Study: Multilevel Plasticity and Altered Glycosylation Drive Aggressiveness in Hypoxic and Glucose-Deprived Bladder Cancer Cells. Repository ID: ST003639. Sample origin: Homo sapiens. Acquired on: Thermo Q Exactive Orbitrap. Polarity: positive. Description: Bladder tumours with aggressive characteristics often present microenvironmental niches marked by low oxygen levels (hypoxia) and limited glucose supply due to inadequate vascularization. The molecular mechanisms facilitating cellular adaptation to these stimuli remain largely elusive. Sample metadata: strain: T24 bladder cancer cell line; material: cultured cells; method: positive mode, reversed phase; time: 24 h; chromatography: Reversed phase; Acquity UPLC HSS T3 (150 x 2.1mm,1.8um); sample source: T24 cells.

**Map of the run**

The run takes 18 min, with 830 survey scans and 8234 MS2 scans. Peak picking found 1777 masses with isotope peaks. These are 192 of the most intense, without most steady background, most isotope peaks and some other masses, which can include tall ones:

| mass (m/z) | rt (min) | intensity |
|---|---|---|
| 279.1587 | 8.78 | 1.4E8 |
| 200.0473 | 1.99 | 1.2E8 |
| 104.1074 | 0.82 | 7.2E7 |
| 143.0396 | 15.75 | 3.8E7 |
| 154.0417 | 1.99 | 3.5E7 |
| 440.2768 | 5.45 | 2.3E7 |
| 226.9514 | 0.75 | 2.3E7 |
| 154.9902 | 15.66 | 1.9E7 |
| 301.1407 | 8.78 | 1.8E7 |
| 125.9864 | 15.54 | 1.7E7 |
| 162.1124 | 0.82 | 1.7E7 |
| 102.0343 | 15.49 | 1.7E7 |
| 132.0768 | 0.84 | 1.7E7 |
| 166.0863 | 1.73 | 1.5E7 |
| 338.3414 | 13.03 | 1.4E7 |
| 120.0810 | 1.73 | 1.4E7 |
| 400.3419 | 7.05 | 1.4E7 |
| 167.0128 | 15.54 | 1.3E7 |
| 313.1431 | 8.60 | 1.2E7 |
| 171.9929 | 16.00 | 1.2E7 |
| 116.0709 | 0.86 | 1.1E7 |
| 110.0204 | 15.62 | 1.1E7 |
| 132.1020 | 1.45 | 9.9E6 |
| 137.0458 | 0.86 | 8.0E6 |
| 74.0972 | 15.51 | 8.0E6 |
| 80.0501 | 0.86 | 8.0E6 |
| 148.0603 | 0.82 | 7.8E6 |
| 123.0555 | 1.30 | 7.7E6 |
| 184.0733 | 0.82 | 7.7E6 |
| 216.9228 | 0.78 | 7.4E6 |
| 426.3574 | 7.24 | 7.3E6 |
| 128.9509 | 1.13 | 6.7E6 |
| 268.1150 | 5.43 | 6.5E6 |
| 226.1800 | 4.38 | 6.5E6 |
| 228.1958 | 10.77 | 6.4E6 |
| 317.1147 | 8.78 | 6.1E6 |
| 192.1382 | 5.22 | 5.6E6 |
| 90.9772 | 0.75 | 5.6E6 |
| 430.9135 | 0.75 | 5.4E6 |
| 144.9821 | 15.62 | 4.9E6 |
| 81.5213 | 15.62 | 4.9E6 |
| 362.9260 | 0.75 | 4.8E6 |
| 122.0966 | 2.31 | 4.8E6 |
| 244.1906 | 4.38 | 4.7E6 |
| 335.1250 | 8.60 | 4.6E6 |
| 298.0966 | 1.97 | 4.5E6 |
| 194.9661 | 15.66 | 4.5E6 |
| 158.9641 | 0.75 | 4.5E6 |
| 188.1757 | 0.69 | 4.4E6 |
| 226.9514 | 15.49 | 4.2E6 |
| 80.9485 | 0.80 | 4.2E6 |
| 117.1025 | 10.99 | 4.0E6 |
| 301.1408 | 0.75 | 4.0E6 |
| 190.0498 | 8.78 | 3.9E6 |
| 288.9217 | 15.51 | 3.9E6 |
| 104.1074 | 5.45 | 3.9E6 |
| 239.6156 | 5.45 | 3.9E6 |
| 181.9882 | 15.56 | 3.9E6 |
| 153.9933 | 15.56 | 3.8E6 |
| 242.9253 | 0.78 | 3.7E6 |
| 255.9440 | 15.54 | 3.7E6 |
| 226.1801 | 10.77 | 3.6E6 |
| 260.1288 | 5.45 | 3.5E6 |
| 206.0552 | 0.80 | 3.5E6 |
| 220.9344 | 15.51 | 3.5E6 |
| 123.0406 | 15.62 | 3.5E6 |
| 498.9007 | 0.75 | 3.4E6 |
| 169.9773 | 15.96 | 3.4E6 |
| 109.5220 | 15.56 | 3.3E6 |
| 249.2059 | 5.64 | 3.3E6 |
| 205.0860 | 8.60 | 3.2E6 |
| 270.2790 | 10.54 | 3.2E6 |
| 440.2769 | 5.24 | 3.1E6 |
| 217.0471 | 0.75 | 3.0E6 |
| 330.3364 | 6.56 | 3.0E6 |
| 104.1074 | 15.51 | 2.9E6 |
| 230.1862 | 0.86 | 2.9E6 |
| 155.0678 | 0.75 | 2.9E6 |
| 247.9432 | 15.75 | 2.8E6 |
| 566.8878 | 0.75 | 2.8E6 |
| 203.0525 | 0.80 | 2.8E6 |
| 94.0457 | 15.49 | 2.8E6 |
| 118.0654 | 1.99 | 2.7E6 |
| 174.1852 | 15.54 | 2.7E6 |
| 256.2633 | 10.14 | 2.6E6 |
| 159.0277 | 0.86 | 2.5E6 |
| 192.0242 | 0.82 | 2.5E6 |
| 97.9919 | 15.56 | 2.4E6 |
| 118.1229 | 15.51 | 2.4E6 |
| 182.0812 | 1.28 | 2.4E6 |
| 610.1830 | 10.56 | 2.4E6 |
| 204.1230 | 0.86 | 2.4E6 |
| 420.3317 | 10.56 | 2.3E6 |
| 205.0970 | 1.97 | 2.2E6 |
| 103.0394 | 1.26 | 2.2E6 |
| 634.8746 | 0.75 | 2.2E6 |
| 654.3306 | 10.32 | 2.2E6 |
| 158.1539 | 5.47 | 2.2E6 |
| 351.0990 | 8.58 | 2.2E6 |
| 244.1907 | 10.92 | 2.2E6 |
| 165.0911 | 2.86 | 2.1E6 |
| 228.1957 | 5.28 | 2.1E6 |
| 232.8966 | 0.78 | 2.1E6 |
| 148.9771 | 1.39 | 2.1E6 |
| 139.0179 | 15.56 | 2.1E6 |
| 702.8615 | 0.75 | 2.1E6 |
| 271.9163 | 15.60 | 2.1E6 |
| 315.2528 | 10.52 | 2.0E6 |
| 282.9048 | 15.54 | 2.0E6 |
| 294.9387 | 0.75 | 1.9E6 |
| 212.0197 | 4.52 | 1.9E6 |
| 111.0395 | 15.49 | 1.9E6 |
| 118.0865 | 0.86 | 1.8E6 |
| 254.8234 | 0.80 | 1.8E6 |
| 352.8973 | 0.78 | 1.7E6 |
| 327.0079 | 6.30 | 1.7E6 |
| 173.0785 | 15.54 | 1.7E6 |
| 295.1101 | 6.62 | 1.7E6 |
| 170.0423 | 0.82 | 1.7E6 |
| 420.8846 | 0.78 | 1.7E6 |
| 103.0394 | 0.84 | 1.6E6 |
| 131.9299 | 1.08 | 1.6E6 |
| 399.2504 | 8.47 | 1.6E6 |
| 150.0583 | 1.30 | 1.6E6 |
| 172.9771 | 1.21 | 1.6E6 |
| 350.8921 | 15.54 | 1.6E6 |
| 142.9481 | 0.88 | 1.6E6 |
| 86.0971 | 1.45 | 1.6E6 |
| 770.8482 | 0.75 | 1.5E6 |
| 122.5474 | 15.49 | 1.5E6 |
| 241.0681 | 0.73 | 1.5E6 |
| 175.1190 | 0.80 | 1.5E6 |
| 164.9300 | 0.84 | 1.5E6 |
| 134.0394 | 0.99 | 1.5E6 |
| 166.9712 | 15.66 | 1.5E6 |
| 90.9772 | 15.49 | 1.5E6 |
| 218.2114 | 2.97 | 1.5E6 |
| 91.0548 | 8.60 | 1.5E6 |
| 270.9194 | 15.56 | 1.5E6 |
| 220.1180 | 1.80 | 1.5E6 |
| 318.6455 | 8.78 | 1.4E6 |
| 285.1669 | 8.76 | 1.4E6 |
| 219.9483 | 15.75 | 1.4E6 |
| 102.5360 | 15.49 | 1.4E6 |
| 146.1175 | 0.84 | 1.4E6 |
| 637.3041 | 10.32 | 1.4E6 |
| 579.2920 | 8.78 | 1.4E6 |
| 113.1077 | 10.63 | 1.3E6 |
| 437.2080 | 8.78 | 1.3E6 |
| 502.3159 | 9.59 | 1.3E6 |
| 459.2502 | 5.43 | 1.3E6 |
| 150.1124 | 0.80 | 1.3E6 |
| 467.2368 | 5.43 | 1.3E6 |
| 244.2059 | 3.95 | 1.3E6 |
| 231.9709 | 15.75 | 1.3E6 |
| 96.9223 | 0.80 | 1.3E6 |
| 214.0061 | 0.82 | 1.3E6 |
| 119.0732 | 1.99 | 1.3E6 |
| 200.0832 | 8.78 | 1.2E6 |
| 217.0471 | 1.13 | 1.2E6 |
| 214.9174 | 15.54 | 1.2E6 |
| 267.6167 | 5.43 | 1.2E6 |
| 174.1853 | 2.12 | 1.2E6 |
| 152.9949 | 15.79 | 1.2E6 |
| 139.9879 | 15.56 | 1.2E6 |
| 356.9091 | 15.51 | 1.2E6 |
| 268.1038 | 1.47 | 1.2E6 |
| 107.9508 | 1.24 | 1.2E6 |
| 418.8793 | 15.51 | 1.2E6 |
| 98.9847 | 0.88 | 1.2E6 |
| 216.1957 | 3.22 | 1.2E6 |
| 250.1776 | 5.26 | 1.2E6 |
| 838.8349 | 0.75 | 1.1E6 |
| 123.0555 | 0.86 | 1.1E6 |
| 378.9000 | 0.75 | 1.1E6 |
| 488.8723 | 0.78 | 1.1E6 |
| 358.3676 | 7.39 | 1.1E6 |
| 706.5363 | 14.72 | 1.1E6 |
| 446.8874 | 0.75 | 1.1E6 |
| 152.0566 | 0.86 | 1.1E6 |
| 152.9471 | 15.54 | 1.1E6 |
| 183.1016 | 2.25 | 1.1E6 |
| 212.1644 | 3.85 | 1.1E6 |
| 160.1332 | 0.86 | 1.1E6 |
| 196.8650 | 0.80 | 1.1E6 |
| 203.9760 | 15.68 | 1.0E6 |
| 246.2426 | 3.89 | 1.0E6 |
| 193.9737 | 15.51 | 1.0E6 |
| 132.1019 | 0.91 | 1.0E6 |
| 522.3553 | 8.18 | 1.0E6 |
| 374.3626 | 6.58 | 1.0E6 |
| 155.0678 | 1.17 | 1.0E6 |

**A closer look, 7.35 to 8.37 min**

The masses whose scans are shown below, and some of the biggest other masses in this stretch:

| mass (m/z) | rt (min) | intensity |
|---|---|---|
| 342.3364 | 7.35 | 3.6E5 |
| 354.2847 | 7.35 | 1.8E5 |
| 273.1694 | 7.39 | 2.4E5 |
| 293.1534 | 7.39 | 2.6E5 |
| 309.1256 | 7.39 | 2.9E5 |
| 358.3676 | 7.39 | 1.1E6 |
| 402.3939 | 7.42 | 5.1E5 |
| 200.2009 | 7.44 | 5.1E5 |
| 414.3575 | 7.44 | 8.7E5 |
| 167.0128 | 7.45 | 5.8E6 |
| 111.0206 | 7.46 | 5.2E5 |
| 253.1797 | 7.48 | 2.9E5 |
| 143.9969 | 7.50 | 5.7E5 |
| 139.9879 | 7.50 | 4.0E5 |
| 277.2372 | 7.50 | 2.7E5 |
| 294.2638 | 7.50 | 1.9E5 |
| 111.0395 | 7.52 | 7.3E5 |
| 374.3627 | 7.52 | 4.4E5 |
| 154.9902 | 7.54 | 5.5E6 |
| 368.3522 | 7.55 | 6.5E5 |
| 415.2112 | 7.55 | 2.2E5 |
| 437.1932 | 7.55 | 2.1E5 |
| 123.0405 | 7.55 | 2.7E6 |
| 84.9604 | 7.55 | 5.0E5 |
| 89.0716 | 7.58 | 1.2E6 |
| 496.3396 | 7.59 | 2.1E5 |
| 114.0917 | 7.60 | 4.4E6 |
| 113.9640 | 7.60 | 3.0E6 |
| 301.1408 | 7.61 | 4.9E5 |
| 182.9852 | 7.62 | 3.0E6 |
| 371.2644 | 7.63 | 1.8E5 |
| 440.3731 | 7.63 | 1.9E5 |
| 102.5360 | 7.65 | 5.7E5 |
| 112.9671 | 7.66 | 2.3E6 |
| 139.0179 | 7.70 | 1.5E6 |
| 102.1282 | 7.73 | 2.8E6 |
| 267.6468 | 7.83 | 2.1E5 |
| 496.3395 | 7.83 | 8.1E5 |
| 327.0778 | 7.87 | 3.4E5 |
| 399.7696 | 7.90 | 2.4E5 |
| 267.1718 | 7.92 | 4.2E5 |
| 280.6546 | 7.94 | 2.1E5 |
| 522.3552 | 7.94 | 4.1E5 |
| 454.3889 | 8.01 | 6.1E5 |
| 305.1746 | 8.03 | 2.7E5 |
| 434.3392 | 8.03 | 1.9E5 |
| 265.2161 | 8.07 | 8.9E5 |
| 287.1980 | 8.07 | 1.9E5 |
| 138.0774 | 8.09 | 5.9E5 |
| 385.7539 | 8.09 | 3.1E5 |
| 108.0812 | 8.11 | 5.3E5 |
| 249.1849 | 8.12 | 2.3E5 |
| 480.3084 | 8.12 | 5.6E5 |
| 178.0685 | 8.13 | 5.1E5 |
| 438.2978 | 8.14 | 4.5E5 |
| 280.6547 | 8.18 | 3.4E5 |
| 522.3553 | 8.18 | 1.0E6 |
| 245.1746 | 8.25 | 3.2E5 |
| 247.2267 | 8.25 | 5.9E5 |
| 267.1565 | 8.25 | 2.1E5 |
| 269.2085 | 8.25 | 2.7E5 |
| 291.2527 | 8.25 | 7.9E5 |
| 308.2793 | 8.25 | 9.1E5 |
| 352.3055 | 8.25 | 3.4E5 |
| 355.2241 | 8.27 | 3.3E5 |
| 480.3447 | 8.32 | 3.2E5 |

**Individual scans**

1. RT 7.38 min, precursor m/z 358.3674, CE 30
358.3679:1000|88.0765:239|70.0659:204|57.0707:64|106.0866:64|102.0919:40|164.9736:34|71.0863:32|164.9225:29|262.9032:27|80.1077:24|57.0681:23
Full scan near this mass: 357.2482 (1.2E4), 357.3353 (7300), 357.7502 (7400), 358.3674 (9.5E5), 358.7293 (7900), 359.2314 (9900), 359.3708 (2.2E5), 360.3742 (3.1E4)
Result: The ion is C22H48NO2+. (p = 1.00).
Annotated peaks:
- 358.3679 precursor
- 71.0863 C5H11+
- 57.0707 C4H9+

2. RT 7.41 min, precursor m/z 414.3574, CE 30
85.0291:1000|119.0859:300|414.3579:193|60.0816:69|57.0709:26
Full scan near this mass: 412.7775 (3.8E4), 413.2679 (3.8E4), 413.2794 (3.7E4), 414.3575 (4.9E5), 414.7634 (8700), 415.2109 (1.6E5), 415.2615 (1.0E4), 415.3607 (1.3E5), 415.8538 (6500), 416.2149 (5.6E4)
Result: The ion is C24H48NO4+. (p = 1.00). Class: Fatty Acyls.
Annotated peaks:
- 414.3579 precursor
- 119.0859 C9H11+
- 85.0291 C4H5O2+
- 60.0816 C3H10N+

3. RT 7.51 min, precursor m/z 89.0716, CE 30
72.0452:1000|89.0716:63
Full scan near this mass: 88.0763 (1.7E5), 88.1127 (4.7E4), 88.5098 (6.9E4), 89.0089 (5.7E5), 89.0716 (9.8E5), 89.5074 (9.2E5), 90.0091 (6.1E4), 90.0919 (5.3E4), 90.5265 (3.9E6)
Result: Likely formula C3H8N2O ([M+H]+, ion C3H9N2O+). (p = 0.78) The spectrum may be mixed.
Annotated peaks:
- 89.0716 precursor
- 72.0452 C3H6NO+ (loss of NH3)
Candidates for C3H8N2O [M+H]+, with the chance of each:
- 1,1-Dimethylurea, CN(C)C(N)=O 7%
- beta-alaninamide, NCCC(N)=O 7%
- not listed 86%

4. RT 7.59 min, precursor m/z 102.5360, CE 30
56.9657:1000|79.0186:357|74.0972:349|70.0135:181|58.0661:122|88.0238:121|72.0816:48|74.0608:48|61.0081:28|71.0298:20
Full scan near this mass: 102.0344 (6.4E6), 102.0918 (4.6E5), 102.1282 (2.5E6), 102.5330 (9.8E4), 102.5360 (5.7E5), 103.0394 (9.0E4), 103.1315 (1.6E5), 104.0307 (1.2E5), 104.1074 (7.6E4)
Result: No confident formula. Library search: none. The spectrum may be mixed.

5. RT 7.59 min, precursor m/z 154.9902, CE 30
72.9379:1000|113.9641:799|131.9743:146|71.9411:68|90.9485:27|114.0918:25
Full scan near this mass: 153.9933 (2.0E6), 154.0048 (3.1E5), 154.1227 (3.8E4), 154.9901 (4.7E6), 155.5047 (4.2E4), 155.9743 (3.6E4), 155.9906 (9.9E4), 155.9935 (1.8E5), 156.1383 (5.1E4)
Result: Likely inorganic or metal-containing ion. (p = 0.80)

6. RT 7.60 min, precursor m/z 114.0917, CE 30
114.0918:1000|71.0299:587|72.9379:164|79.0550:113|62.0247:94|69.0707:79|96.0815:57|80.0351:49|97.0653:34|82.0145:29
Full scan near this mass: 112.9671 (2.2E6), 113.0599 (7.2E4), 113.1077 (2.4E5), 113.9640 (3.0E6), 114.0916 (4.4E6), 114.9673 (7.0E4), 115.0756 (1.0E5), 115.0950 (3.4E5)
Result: The ion is C6H12NO+.

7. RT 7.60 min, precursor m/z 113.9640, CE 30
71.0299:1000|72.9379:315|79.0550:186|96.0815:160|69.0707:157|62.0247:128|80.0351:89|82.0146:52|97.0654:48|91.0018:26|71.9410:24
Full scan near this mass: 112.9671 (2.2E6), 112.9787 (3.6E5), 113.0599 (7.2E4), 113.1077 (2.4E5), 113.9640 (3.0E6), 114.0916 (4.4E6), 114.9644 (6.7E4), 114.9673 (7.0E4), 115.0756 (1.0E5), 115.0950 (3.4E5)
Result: No confident formula. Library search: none. The spectrum may be mixed.

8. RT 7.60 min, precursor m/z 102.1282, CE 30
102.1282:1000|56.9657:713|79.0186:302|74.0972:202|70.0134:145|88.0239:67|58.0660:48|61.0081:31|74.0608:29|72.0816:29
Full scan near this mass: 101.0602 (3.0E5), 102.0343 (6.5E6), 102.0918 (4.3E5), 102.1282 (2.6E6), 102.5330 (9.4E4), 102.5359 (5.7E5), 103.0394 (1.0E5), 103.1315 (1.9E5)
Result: Tentative composition C6H16N+. This spectrum alone may not be enough to confirm it. The spectrum may be mixed.

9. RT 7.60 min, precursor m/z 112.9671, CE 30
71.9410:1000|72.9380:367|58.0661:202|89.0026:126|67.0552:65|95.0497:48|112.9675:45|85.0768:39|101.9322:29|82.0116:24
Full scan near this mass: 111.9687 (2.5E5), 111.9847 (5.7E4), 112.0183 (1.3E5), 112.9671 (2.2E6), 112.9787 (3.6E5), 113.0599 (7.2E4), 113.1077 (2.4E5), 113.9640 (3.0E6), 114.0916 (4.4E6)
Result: Likely inorganic or metal-containing ion. (p = 0.80)

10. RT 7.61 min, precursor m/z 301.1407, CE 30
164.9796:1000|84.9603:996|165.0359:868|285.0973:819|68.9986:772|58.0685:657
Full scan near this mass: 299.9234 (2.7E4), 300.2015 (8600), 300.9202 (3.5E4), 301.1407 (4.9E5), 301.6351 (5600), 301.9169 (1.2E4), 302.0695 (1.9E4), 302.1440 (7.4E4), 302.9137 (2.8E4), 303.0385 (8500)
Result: The ion is C16H22NaO4+. Another ion of the same compound would help confirm this. Some main peaks are unassigned, so the spectrum may be mixed.

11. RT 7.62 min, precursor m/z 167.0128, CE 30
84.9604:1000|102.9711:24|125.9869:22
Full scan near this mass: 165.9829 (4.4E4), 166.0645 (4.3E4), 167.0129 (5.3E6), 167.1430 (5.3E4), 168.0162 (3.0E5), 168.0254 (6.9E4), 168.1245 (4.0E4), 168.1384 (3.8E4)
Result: Likely inorganic or metal-containing ion. (p = 0.80)

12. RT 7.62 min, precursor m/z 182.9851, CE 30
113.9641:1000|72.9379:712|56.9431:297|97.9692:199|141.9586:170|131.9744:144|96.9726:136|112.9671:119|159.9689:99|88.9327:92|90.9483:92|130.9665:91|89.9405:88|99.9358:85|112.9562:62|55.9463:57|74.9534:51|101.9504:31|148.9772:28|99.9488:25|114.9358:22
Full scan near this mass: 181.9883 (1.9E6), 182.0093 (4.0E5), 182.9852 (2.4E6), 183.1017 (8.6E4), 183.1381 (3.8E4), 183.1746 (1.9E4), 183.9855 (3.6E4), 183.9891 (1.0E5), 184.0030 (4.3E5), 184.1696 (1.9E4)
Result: Likely inorganic or metal-containing ion. (p = 0.80)

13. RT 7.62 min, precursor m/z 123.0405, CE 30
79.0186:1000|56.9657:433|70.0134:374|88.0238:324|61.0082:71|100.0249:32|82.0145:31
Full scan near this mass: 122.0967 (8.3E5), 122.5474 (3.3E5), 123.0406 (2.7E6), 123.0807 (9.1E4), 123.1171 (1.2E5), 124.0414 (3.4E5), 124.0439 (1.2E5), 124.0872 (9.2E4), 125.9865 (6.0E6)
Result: Reads as magnesium adduct ion (MgC4H7N2O+). (p = 0.75)

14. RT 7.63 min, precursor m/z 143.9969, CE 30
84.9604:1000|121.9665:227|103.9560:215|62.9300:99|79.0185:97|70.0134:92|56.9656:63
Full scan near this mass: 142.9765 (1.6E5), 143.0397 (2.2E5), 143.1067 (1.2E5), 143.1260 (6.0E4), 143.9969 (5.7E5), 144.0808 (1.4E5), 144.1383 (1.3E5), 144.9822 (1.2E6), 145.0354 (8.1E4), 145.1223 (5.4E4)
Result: Likely inorganic or metal-containing ion. (p = 0.80)

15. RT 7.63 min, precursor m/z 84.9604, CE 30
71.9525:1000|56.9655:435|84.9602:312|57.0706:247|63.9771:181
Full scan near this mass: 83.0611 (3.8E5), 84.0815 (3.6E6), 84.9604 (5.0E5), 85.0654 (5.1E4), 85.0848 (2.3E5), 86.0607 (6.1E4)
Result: Likely inorganic or metal-containing ion. (p = 0.80)

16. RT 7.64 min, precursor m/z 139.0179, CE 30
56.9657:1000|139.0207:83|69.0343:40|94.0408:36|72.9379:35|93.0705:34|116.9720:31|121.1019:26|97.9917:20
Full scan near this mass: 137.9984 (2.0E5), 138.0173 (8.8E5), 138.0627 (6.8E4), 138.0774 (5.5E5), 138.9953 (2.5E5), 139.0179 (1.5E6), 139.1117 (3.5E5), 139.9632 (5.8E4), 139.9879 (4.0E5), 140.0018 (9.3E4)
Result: Likely inorganic or metal-containing ion. (p = 0.80)

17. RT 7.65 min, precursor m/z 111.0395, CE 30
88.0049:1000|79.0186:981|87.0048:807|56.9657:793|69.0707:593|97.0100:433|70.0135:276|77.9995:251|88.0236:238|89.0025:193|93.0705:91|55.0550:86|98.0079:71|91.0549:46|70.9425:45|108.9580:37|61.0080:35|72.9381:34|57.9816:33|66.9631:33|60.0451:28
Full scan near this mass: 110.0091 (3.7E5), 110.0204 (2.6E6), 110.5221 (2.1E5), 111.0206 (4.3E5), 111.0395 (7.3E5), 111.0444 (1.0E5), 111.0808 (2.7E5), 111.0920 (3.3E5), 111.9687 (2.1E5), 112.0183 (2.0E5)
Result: No confident formula. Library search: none. The spectrum may be mixed.

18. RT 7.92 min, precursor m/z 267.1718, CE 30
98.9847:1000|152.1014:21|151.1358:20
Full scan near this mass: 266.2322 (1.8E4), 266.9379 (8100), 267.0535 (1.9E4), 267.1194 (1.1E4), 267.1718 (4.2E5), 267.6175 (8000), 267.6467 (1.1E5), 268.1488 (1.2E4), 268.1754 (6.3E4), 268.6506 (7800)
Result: The ion is C12H28O4P+. (p = 0.99). Class: Organic phosphoric acids and derivatives.
Annotated peaks:
- 98.9847 H4O4P+ (loss of C12H24)
Candidates for C12H27O4P [M+H]+, with the chance of each:
- Tributyl phosphate, CCCCOP(=O)(OCCCC)OCCCC 30%
- Triisobutyl phosphate, CC(C)COP(=O)(OCC(C)C)OCC(C)C 7%
- not listed 63%

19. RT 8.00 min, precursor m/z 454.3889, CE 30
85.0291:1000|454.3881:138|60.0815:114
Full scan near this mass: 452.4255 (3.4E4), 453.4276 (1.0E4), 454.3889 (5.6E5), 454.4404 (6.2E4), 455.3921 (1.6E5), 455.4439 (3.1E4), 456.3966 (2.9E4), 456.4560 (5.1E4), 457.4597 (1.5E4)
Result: The ion is C27H52NO4+. (p = 1.00). Class: Fatty Acyls.
Annotated peaks:
- 454.3881 precursor
- 85.0291 C4H5O2+
- 60.0815 C3H10N+

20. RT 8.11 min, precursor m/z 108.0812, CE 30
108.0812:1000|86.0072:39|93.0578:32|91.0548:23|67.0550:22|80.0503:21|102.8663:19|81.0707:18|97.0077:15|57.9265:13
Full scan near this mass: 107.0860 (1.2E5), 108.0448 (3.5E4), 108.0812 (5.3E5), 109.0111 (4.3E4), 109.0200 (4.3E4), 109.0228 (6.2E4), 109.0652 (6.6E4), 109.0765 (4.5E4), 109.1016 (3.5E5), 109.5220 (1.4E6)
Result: Tentative composition C7H10N+. (p = 0.78).
Annotated peaks:
- 108.0812 precursor
- 93.0578 C6H7N+•
- 91.0548 C7H7+ (loss of NH3)
- 81.0707 C6H9+ (loss of HCN)
- 80.0503 C5H6N+ (loss of C2H4)
- 67.0550 C5H7+ (loss of C2H3N)

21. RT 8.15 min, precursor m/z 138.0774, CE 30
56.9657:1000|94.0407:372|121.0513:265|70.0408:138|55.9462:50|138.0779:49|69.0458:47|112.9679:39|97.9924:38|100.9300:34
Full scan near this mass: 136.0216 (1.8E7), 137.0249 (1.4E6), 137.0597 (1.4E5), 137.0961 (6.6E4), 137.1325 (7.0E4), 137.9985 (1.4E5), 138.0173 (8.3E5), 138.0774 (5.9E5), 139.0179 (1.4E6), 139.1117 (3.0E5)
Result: The ion is C5H8N5+. The spectrum may be mixed.

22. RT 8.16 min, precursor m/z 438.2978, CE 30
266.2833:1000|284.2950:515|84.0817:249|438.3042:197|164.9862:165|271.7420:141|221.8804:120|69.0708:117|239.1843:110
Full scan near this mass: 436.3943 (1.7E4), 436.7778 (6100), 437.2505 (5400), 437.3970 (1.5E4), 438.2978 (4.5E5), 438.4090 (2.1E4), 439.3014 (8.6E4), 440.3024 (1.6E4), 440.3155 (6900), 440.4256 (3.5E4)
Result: The ion is C21H45NO6P+. A better scan would help confirm this.

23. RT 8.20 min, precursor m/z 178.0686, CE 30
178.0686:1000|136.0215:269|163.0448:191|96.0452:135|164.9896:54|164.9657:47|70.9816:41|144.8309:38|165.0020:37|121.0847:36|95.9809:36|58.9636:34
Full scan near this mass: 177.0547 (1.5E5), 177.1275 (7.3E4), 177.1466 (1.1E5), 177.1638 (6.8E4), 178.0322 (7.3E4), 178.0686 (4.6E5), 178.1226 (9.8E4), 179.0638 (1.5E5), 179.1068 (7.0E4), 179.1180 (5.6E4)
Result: The ion is C10H12NS+. A better scan would help confirm this. (p = 0.97).
Annotated peaks:
- 178.0686 precursor
- 163.0448 C9H9NS+•
- 136.0215 C7H6NS+ (loss of C3H6)

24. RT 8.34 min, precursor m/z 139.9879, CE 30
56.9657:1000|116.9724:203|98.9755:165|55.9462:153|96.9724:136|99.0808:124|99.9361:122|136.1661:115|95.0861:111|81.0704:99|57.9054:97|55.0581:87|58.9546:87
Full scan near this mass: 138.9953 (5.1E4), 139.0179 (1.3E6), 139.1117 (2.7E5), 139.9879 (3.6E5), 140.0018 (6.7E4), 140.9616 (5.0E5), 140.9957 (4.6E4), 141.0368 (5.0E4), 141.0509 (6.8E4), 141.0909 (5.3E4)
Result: Likely inorganic or metal-containing ion. (p = 0.80)

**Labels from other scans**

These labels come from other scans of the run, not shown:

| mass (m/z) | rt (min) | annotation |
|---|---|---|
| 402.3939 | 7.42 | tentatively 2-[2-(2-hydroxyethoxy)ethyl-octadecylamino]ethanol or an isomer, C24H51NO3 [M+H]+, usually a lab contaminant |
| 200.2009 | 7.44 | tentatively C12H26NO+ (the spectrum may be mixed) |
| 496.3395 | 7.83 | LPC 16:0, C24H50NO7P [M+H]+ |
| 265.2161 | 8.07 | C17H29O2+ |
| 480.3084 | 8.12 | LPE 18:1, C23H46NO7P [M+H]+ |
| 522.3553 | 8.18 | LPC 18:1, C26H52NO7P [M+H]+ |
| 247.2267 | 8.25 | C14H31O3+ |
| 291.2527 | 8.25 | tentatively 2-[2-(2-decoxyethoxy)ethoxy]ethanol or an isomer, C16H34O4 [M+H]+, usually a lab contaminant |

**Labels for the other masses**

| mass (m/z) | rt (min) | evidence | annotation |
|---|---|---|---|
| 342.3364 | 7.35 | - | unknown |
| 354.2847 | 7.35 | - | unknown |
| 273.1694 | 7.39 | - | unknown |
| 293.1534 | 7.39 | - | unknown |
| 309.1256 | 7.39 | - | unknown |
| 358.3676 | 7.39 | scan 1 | C22H48NO2+ |
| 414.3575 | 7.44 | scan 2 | C24H48NO4+ |
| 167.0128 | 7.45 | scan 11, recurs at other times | probably an inorganic or metal-containing ion (perhaps background, or a peak's tail) |
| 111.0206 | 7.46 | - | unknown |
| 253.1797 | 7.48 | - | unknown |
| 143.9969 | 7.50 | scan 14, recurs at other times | probably an inorganic or metal-containing ion (perhaps background, or a peak's tail) |
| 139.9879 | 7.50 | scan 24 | probably an inorganic or metal-containing ion |
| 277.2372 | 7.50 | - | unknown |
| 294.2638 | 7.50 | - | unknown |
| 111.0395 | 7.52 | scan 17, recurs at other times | unknown (perhaps background, or a peak's tail) |
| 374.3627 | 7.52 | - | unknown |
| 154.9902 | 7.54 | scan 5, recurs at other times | probably an inorganic or metal-containing ion (perhaps background, or a peak's tail) |
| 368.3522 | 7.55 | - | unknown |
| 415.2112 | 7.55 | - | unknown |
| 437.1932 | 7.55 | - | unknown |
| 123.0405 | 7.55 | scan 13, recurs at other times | probably a magnesium adduct ion (perhaps background, or a peak's tail) |
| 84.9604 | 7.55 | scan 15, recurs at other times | probably an inorganic or metal-containing ion (perhaps background, or a peak's tail) |
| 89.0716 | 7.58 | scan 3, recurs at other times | probably C3H8N2O [M+H]+ (the spectrum may be mixed) (perhaps background, or a peak's tail) |
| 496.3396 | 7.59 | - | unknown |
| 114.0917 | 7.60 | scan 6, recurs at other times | probably C6H12NO+ (perhaps background, or a peak's tail) |
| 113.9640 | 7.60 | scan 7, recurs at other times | unknown (perhaps background, or a peak's tail) |
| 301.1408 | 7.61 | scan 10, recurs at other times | probably C16H22NaO4+ (the spectrum may be mixed) (perhaps background, or a peak's tail) |
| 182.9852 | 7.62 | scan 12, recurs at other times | probably an inorganic or metal-containing ion (perhaps background, or a peak's tail) |
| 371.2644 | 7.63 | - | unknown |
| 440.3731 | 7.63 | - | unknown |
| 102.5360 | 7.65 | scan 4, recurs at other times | unknown (perhaps background, or a peak's tail) |
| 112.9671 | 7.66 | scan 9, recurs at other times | probably an inorganic or metal-containing ion (perhaps background, or a peak's tail) |
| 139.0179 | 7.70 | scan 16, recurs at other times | probably an inorganic or metal-containing ion (perhaps background, or a peak's tail) |
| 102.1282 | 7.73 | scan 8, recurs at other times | tentatively C6H16N+ (the spectrum may be mixed) (perhaps background, or a peak's tail) |
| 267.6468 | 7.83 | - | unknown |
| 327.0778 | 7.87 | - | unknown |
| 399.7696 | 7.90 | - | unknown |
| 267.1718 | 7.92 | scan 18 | C12H28O4P+ |
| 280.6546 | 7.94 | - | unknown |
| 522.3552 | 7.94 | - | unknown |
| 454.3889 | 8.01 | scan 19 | C27H52NO4+ |
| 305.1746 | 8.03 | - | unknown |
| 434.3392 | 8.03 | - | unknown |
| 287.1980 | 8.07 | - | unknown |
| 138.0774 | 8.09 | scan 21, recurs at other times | probably C5H8N5+ (the spectrum may be mixed) (perhaps background, or a peak's tail) |
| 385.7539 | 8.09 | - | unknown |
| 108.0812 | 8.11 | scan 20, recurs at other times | tentatively C7H10N+ (perhaps background, or a peak's tail) |
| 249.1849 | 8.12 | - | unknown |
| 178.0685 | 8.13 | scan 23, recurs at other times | probably C10H12NS+ (perhaps background, or a peak's tail) |
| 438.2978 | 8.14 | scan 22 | probably C21H45NO6P+ |
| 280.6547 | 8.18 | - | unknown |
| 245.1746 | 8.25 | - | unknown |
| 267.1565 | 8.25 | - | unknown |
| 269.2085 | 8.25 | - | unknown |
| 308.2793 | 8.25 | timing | probably [M+NH4]+ of the molecule that gives 291.2527 (tentatively 2-[2-(2-decoxyethoxy)ethoxy]ethanol or an isomer), usually a lab contaminant |
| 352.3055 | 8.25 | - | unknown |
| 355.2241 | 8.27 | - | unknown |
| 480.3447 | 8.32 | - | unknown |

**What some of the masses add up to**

- At 8.25 min, 2 masses probably come from one molecule, tentatively 2-[2-(2-decoxyethoxy)ethoxy]ethanol or an isomer (C16H34O4), usually a lab contaminant: 291.2527 [M+H]+ and 308.2793 [M+NH4]+.